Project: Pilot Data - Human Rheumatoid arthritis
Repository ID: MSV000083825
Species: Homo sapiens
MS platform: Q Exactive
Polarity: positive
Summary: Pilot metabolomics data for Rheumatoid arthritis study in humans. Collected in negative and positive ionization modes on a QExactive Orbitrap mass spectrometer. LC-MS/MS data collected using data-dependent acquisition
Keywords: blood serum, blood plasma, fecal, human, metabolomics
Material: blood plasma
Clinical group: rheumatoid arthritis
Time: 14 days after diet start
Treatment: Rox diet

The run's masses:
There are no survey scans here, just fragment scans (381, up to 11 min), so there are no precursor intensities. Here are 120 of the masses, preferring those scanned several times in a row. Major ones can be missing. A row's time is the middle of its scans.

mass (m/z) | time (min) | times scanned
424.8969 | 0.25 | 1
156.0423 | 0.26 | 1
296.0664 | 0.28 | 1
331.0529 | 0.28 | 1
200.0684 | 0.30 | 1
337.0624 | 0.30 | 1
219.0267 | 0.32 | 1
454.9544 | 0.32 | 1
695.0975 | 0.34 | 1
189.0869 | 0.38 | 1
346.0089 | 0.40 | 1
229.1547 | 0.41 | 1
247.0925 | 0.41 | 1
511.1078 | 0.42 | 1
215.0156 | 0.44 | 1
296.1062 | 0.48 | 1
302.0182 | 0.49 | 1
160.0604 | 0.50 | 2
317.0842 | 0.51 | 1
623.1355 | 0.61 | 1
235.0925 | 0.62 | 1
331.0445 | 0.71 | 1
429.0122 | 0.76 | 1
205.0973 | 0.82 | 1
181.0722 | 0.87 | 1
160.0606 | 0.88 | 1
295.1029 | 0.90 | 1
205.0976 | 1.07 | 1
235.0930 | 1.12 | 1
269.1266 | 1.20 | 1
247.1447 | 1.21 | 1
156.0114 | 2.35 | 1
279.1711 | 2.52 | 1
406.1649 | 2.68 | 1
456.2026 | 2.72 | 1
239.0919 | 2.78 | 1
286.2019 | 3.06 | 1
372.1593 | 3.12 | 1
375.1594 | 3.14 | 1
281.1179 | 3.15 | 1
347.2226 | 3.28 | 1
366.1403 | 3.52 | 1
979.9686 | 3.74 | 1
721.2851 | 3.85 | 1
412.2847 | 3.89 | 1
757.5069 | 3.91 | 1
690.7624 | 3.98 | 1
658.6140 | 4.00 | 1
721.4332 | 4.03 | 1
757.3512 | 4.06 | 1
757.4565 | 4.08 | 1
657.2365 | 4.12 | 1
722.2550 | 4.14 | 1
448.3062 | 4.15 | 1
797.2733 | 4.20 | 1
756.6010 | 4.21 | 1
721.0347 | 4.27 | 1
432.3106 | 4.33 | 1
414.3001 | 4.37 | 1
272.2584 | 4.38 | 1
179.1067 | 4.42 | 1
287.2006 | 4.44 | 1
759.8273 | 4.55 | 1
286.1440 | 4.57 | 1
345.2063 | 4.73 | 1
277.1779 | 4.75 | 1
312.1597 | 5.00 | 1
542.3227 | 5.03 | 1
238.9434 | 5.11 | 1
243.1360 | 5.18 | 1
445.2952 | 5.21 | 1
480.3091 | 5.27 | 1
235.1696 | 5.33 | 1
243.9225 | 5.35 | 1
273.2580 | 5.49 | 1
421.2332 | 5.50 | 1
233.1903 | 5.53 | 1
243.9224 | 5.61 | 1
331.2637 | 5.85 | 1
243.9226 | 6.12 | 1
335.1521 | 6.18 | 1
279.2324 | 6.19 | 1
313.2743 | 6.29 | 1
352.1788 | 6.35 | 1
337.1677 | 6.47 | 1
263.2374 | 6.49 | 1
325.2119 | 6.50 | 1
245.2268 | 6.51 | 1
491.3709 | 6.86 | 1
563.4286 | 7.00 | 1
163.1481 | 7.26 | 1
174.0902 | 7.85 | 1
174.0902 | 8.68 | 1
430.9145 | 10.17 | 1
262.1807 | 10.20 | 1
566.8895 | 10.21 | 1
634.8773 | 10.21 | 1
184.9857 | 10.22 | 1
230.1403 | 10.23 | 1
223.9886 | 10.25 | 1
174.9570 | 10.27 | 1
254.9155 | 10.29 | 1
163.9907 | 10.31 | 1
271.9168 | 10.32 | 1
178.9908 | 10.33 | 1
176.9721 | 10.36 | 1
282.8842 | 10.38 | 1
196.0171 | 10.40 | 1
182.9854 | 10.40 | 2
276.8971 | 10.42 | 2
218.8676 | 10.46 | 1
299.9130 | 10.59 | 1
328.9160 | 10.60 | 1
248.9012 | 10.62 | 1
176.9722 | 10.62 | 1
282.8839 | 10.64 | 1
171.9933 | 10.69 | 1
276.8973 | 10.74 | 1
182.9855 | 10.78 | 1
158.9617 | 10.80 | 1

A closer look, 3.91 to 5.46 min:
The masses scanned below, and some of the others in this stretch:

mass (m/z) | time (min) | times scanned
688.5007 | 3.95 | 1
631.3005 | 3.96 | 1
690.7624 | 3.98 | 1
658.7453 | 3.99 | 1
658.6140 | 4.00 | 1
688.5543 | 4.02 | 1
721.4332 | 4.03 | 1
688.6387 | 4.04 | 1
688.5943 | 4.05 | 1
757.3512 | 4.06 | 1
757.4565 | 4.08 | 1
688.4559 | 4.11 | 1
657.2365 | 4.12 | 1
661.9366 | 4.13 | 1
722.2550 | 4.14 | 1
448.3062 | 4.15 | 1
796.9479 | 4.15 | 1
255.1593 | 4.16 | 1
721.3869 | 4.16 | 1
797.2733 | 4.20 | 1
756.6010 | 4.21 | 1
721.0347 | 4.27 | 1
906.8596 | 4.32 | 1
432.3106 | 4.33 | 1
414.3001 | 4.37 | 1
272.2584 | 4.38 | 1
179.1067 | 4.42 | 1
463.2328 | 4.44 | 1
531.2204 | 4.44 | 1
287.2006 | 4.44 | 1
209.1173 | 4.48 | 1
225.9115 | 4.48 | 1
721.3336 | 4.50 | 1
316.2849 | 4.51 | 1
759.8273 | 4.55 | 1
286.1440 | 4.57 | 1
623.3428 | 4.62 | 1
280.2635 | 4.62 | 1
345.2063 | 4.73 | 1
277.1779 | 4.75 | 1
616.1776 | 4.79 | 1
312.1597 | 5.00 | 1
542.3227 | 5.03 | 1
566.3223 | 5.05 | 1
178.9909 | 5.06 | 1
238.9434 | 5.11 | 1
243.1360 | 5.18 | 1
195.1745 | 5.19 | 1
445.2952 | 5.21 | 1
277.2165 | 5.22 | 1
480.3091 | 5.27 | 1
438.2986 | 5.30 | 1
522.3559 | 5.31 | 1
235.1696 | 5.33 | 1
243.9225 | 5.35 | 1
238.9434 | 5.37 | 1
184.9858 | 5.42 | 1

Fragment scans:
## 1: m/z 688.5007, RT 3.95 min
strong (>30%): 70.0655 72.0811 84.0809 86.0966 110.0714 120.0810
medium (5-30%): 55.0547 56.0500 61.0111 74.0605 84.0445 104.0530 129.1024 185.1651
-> Fragments with one fitting formula: 129.1024 C6H13N2O+, 120.0810 C8H10N+, 110.0714 C5H8N3+, 86.0966 C5H12N+, 84.0809 C5H10N+, 84.0445 C4H6NO+, 74.0605 C3H8NO+, 72.0811 C4H10N+, 70.0655 C4H8N+, 56.0500 C3H6N+, 55.0547 C4H7+.

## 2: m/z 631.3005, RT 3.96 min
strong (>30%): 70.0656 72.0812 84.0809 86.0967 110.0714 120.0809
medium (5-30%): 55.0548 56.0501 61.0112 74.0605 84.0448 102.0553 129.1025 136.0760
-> Fragments with one fitting formula: 136.0760 C8H10NO+, 129.1025 C6H13N2O+, 120.0809 C8H10N+, 110.0714 C5H8N3+, 102.0553 C4H8NO2+, 86.0967 C5H12N+, 84.0809 C5H10N+, 84.0448 C4H6NO+, 74.0605 C3H8NO+, 72.0812 C4H10N+, 70.0656 C4H8N+, 56.0501 C3H6N+, 55.0548 C4H7+.

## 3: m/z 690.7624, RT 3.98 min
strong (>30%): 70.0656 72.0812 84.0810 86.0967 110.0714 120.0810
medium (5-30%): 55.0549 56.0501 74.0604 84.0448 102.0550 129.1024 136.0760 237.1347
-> Fragments with one fitting formula: 136.0760 C8H10NO+, 129.1024 C6H13N2O+, 120.0810 C8H10N+, 110.0714 C5H8N3+, 102.0550 C4H8NO2+, 86.0967 C5H12N+, 84.0810 C5H10N+, 84.0448 C4H6NO+, 74.0604 C3H8NO+, 72.0812 C4H10N+, 70.0656 C4H8N+, 56.0501 C3H6N+, 55.0549 C4H7+. Candidate ion formulas, none certain: C46H96N3+ 0.09.

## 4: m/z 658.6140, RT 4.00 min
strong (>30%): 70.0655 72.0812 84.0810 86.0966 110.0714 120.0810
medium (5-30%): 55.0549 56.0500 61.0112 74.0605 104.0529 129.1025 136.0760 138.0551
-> Fragments with one fitting formula: 138.0551 C7H8NO2+, 136.0760 C8H10NO+, 129.1025 C6H13N2O+, 120.0810 C8H10N+, 110.0714 C5H8N3+, 86.0966 C5H12N+, 84.0810 C5H10N+, 74.0605 C3H8NO+, 72.0812 C4H10N+, 70.0655 C4H8N+, 56.0500 C3H6N+, 55.0549 C4H7+.

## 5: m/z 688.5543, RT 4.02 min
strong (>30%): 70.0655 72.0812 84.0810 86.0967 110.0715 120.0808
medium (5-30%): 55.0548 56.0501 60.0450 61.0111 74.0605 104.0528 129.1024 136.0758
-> Fragments with one fitting formula: 136.0758 C8H10NO+, 129.1024 C6H13N2O+, 120.0808 C8H10N+, 110.0715 C5H8N3+, 86.0967 C5H12N+, 84.0810 C5H10N+, 74.0605 C3H8NO+, 72.0812 C4H10N+, 70.0655 C4H8N+, 60.0450 C2H6NO+, 56.0501 C3H6N+, 55.0548 C4H7+.

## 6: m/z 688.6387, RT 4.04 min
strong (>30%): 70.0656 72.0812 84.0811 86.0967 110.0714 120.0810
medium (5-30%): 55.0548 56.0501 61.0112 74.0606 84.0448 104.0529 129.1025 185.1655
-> Fragments with one fitting formula: 129.1025 C6H13N2O+, 120.0810 C8H10N+, 110.0714 C5H8N3+, 86.0967 C5H12N+, 84.0811 C5H10N+, 84.0448 C4H6NO+, 74.0606 C3H8NO+, 72.0812 C4H10N+, 70.0656 C4H8N+, 56.0501 C3H6N+, 55.0548 C4H7+.

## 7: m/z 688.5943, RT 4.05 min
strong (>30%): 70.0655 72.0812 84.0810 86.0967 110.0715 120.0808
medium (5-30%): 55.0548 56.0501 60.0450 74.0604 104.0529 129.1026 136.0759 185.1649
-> Fragments with one fitting formula: 136.0759 C8H10NO+, 129.1026 C6H13N2O+, 120.0808 C8H10N+, 110.0715 C5H8N3+, 86.0967 C5H12N+, 84.0810 C5H10N+, 74.0604 C3H8NO+, 72.0812 C4H10N+, 70.0655 C4H8N+, 60.0450 C2H6NO+, 56.0501 C3H6N+, 55.0548 C4H7+.

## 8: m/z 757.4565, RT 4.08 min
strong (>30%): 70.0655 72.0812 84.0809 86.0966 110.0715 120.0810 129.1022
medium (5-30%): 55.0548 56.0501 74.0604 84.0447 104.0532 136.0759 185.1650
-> Fragments with one fitting formula: 136.0759 C8H10NO+, 129.1022 C6H13N2O+, 120.0810 C8H10N+, 110.0715 C5H8N3+, 86.0966 C5H12N+, 84.0809 C5H10N+, 84.0447 C4H6NO+, 74.0604 C3H8NO+, 72.0812 C4H10N+, 70.0655 C4H8N+, 56.0501 C3H6N+, 55.0548 C4H7+.

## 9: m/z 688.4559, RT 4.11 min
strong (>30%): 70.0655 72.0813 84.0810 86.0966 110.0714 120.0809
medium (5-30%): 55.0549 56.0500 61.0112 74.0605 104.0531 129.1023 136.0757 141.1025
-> Fragments with one fitting formula: 141.1025 C7H13N2O+, 136.0757 C8H10NO+, 129.1023 C6H13N2O+, 120.0809 C8H10N+, 110.0714 C5H8N3+, 86.0966 C5H12N+, 84.0810 C5H10N+, 74.0605 C3H8NO+, 72.0813 C4H10N+, 70.0655 C4H8N+, 56.0500 C3H6N+, 55.0549 C4H7+. Candidate ion formulas, none certain: C35H66N3O8S+ 0.33.

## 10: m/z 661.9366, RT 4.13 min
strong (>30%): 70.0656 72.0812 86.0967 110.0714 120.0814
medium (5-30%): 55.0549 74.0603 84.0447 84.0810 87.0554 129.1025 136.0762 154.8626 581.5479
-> Fragments with one fitting formula: 136.0762 C8H10NO+, 129.1025 C6H13N2O+, 120.0814 C8H10N+, 110.0714 C5H8N3+, 87.0554 C3H7N2O+, 86.0967 C5H12N+, 84.0810 C5H10N+, 84.0447 C4H6NO+, 74.0603 C3H8NO+, 72.0812 C4H10N+, 70.0656 C4H8N+, 55.0549 C4H7+.

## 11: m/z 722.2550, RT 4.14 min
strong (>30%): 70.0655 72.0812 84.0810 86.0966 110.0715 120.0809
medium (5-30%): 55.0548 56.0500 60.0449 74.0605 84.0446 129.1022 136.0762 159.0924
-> Fragments with one fitting formula: 159.0924 C10H11N2+, 136.0762 C8H10NO+, 129.1022 C6H13N2O+, 120.0809 C8H10N+, 110.0715 C5H8N3+, 86.0966 C5H12N+, 84.0810 C5H10N+, 84.0446 C4H6NO+, 74.0605 C3H8NO+, 72.0812 C4H10N+, 70.0655 C4H8N+, 60.0449 C2H6NO+, 56.0500 C3H6N+, 55.0548 C4H7+.

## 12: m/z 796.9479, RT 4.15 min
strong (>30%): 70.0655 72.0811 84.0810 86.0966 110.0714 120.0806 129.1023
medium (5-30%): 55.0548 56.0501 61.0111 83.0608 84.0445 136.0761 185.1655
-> Fragments with one fitting formula: 136.0761 C8H10NO+, 129.1023 C6H13N2O+, 120.0806 C8H10N+, 110.0714 C5H8N3+, 86.0966 C5H12N+, 84.0810 C5H10N+, 84.0445 C4H6NO+, 83.0608 C4H7N2+, 72.0811 C4H10N+, 70.0655 C4H8N+, 56.0501 C3H6N+, 55.0548 C4H7+.

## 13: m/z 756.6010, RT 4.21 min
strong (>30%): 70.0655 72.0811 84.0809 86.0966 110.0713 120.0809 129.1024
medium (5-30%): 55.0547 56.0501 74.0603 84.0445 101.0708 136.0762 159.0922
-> Fragments with one fitting formula: 159.0922 C10H11N2+, 136.0762 C8H10NO+, 129.1024 C6H13N2O+, 120.0809 C8H10N+, 110.0713 C5H8N3+, 101.0708 C4H9N2O+, 86.0966 C5H12N+, 84.0809 C5H10N+, 84.0445 C4H6NO+, 74.0603 C3H8NO+, 72.0811 C4H10N+, 70.0655 C4H8N+, 56.0501 C3H6N+, 55.0547 C4H7+.

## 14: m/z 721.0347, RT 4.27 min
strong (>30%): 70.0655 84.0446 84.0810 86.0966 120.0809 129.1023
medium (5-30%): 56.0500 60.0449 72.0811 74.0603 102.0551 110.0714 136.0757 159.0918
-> Fragments with one fitting formula: 159.0918 C10H11N2+, 136.0757 C8H10NO+, 129.1023 C6H13N2O+, 120.0809 C8H10N+, 110.0714 C5H8N3+, 102.0551 C4H8NO2+, 86.0966 C5H12N+, 84.0810 C5H10N+, 84.0446 C4H6NO+, 74.0603 C3H8NO+, 72.0811 C4H10N+, 70.0655 C4H8N+, 60.0449 C2H6NO+, 56.0500 C3H6N+.

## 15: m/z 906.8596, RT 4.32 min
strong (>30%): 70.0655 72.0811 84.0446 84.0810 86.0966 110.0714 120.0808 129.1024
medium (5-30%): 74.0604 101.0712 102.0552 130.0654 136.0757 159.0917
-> Fragments with one fitting formula: 159.0917 C10H11N2+, 136.0757 C8H10NO+, 130.0654 C9H8N+, 129.1024 C6H13N2O+, 120.0808 C8H10N+, 110.0714 C5H8N3+, 102.0552 C4H8NO2+, 101.0712 C4H9N2O+, 86.0966 C5H12N+, 84.0810 C5H10N+, 84.0446 C4H6NO+, 74.0604 C3H8NO+, 72.0811 C4H10N+, 70.0655 C4H8N+.

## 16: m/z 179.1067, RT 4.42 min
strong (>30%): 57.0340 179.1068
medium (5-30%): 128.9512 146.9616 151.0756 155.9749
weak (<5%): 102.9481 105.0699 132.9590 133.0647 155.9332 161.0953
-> Ion C11H15O2+, likely [M+H]+ of C11H14O2; structure open. A better scan would help confirm this.
Assigned peaks: m/z 57.0340 C3H5O+; m/z 105.0699 C8H9+ (C3H6O2 lost); m/z 133.0647 C9H9O+ (C2H6O lost); m/z 151.0756 C9H11O2+ (C2H4 lost); m/z 179.1068 precursor

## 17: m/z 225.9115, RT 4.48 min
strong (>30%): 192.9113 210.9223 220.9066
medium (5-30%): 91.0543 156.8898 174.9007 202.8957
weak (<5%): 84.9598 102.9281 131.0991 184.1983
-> Likely inorganic or metal-containing ion.

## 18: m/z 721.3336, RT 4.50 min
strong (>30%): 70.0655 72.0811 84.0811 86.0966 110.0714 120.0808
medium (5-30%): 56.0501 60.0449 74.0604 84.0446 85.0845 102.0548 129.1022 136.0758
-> Fragments with one fitting formula: 136.0758 C8H10NO+, 129.1022 C6H13N2O+, 120.0808 C8H10N+, 110.0714 C5H8N3+, 102.0548 C4H8NO2+, 86.0966 C5H12N+, 84.0811 C5H10N+, 84.0446 C4H6NO+, 74.0604 C3H8NO+, 72.0811 C4H10N+, 70.0655 C4H8N+, 60.0449 C2H6NO+, 56.0501 C3H6N+.

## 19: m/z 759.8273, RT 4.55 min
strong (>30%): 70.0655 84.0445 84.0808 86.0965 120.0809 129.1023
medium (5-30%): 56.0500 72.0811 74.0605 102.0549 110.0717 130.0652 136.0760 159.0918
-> Fragments with one fitting formula: 159.0918 C10H11N2+, 136.0760 C8H10NO+, 130.0652 C9H8N+, 129.1023 C6H13N2O+, 120.0809 C8H10N+, 110.0717 C5H8N3+, 102.0549 C4H8NO2+, 86.0965 C5H12N+, 84.0808 C5H10N+, 84.0445 C4H6NO+, 74.0605 C3H8NO+, 72.0811 C4H10N+, 70.0655 C4H8N+, 56.0500 C3H6N+.

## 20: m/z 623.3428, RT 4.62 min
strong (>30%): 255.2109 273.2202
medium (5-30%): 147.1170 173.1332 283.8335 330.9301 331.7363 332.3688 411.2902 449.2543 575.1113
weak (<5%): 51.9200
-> Ion C33H51O11+, likely [M+H]+ of C33H50O11; structure open. Class: Steroids and steroid derivatives.
Assigned peaks: m/z 147.1170 C11H15+; m/z 173.1332 C13H17+; m/z 255.2109 C19H27+; m/z 411.2902 C27H39O3+; m/z 449.2543 C25H37O7+

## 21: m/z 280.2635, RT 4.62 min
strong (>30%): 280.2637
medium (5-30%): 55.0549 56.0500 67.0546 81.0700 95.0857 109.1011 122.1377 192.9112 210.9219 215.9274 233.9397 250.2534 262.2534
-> The ion is C18H34NO+.

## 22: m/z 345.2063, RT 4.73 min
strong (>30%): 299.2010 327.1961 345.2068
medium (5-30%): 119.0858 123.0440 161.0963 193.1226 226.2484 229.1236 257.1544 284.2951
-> Tentatively 11-Nor-9-carboxy-.DELTA.9-THC, CCCCCc1cc(O)c2c(c1)OC(C)(C)C1CCC(C(=O)O)=CC21 (C21H28O4, [M+H]+). Class: Benzopyrans.
Possible structures for C21H28O4 [M+H]+ (probability): 11-Nor-9-carboxy-.DELTA.9-THC, CCCCCc1cc(O)c2c(c1)OC(C)(C)C1CCC(C(=O)O)=CC21: 0.62; C=C(C)C1CCC(C(=O)O)=CC1c1c(O)cc(CCCCC)cc1O: 0.08; other: 0.30
Assigned peaks: m/z 119.0858 C9H11+; m/z 123.0440 C7H7O2+; m/z 161.0963 C11H13O+; m/z 193.1226 C12H17O2+; m/z 229.1236 C15H17O2+; m/z 257.1544 C17H21O2+ (C4H8O2 lost); m/z 299.2010 C20H27O2+ (CH2O2 lost); m/z 327.1961 C21H27O3+ (H2O lost); m/z 345.2068 precursor

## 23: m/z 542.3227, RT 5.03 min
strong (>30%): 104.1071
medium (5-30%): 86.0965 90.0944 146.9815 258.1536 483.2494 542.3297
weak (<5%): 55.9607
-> Ion C26H50NNaO7P+, likely [M+Na]+ of C26H50NO7P; structure open. Class: Glycerophospholipids.
Assigned peaks: m/z 86.0965 C5H12N+; m/z 104.1071 C5H14NO+; m/z 146.9815 C2H5NaO4P+; m/z 483.2494 C23H41NaO7P+ (C3H9N lost)

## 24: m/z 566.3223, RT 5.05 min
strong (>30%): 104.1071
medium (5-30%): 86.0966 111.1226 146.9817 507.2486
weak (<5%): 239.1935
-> A weak lead: LPC 20:4, C28H50NO7P, [M+Na]+.
Assigned peaks: m/z 86.0966 C5H12N+; m/z 104.1071 C5H14NO+; m/z 146.9817 C2H5NaO4P+; m/z 507.2486 C25H41NaO7P+ (C3H9N lost)

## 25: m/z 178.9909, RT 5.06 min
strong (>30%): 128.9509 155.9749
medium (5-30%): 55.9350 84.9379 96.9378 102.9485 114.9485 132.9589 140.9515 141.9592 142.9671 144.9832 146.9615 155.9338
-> Likely inorganic or metal-containing ion.

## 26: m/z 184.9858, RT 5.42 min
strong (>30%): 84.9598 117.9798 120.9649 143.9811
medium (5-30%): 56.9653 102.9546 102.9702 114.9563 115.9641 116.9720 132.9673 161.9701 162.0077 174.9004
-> Likely inorganic or metal-containing ion. A better scan would help confirm this.

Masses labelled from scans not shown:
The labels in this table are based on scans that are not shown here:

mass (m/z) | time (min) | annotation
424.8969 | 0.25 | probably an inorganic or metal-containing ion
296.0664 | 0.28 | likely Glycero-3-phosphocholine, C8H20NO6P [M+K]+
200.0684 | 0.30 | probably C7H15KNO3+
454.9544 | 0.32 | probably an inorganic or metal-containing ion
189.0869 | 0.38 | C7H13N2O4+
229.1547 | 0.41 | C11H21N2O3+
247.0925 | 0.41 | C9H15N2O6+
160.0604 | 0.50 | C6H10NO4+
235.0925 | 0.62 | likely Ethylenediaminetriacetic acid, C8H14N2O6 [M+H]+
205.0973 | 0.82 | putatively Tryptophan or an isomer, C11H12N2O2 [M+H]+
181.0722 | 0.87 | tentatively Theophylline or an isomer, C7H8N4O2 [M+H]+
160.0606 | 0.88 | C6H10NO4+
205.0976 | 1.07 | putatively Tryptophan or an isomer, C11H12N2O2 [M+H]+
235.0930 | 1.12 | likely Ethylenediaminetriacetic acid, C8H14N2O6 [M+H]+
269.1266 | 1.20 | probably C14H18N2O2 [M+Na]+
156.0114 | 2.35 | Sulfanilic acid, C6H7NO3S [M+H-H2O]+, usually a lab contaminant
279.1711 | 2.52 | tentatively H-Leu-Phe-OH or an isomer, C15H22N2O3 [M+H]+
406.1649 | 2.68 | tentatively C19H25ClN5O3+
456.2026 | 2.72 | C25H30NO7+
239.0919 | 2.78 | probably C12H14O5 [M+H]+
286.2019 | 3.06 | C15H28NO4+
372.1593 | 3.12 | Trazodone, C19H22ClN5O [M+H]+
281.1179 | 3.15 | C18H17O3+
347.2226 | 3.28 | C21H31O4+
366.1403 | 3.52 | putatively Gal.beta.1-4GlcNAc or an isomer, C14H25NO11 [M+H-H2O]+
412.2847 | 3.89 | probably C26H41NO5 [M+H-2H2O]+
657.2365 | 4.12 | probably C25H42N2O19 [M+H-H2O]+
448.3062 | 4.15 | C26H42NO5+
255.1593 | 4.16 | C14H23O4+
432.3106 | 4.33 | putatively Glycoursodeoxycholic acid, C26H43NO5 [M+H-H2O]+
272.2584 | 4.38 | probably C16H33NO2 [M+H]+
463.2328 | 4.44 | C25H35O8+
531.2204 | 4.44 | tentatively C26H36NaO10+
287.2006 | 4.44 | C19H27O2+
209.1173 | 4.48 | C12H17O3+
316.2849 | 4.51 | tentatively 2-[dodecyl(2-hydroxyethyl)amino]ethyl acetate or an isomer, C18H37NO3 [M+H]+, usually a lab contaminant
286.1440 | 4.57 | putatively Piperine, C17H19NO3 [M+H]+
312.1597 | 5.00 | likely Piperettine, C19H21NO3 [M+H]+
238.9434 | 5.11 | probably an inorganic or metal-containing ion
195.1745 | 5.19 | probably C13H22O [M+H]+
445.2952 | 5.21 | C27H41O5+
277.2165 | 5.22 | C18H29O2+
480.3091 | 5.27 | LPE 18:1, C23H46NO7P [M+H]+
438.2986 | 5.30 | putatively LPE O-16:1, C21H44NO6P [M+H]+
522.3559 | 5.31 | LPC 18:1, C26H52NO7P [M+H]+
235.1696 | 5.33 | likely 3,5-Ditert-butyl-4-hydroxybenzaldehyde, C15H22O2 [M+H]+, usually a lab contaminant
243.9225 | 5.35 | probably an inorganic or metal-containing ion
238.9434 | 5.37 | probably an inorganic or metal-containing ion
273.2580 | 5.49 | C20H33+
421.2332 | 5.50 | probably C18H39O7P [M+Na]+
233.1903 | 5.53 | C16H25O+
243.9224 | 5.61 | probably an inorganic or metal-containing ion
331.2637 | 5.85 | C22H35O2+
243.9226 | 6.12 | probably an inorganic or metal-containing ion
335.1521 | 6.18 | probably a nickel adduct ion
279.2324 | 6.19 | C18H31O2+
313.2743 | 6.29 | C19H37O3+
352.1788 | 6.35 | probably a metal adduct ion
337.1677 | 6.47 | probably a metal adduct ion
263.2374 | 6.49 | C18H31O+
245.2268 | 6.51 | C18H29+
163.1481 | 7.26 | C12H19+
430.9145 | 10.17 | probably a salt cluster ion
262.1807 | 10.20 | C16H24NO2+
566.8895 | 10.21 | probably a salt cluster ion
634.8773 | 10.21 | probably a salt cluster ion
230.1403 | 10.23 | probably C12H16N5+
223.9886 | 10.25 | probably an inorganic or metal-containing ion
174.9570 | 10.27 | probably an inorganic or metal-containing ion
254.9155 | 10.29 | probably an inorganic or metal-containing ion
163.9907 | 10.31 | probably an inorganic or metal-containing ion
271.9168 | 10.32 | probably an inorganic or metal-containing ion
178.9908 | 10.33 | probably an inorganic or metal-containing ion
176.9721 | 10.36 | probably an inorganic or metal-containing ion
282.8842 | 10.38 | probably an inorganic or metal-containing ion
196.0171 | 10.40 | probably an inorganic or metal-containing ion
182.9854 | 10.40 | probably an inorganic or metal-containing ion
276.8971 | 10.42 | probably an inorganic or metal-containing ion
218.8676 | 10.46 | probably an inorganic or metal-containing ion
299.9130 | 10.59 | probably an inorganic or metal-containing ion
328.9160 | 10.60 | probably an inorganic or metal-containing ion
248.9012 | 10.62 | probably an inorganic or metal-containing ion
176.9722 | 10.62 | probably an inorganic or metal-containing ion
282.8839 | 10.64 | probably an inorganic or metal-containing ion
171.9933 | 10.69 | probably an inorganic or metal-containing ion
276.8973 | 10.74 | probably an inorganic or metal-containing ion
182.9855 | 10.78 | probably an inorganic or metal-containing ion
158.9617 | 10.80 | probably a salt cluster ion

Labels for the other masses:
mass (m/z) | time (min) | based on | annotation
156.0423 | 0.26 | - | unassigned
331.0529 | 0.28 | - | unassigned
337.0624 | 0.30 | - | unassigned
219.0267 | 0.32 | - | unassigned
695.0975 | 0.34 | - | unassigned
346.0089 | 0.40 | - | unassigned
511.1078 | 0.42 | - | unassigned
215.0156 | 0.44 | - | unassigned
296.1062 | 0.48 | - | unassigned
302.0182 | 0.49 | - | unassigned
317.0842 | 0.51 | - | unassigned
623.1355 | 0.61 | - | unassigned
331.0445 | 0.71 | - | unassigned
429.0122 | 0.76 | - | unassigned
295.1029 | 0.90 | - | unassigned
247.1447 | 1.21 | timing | probably [M+H]+ of the molecule that gives 269.1266 (C14H18N2O2)
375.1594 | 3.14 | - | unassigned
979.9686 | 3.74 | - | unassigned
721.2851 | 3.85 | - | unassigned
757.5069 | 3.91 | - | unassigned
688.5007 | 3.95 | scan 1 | unassigned
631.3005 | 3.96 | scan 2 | unassigned
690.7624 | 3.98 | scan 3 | unassigned
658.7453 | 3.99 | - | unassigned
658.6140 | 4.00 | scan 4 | unassigned
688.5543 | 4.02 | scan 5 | unassigned
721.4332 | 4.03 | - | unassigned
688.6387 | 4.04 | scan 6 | unassigned
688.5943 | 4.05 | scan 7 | unassigned
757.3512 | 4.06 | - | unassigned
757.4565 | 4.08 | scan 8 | unassigned
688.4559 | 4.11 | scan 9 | unassigned
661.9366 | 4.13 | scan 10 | unassigned
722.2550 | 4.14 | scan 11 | unassigned
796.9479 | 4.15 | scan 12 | unassigned
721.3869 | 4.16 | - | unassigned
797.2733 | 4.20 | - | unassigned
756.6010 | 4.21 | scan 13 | unassigned
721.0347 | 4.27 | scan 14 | unassigned
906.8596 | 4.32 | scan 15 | unassigned
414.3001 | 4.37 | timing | probably [M+H-2H2O]+ of the molecule that gives 432.3106 (putatively Glycoursodeoxycholic acid)
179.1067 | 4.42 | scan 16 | probably C11H14O2 [M+H]+
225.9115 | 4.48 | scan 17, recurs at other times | probably an inorganic or metal-containing ion (perhaps background, or a peak's tail)
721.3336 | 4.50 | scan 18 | unassigned
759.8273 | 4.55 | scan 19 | unassigned
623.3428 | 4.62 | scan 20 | probably C33H50O11 [M+H]+
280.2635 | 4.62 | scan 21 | probably C18H34NO+
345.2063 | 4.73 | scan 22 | tentatively 11-Nor-9-carboxy-.DELTA.9-THC, C21H28O4 [M+H]+
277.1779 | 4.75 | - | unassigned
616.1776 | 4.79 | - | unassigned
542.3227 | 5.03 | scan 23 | probably C26H50NO7P [M+Na]+
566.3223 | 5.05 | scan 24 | tentatively LPC 20:4, C28H50NO7P [M+Na]+
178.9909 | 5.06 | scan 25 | probably an inorganic or metal-containing ion
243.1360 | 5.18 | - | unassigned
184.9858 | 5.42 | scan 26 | probably an inorganic or metal-containing ion
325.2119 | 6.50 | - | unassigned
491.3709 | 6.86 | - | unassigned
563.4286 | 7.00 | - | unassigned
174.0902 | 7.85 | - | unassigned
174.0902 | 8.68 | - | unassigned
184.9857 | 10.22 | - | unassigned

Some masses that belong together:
- At 1.20 min, 2 masses probably come from one molecule, C14H18N2O2: 269.1266 [M+Na]+ and 247.1447 [M+H]+.
- At 4.33 min, 2 masses probably come from one molecule, putatively Glycoursodeoxycholic acid (C26H43NO5): 432.3106 [M+H-H2O]+ and 414.3001 [M+H-2H2O]+.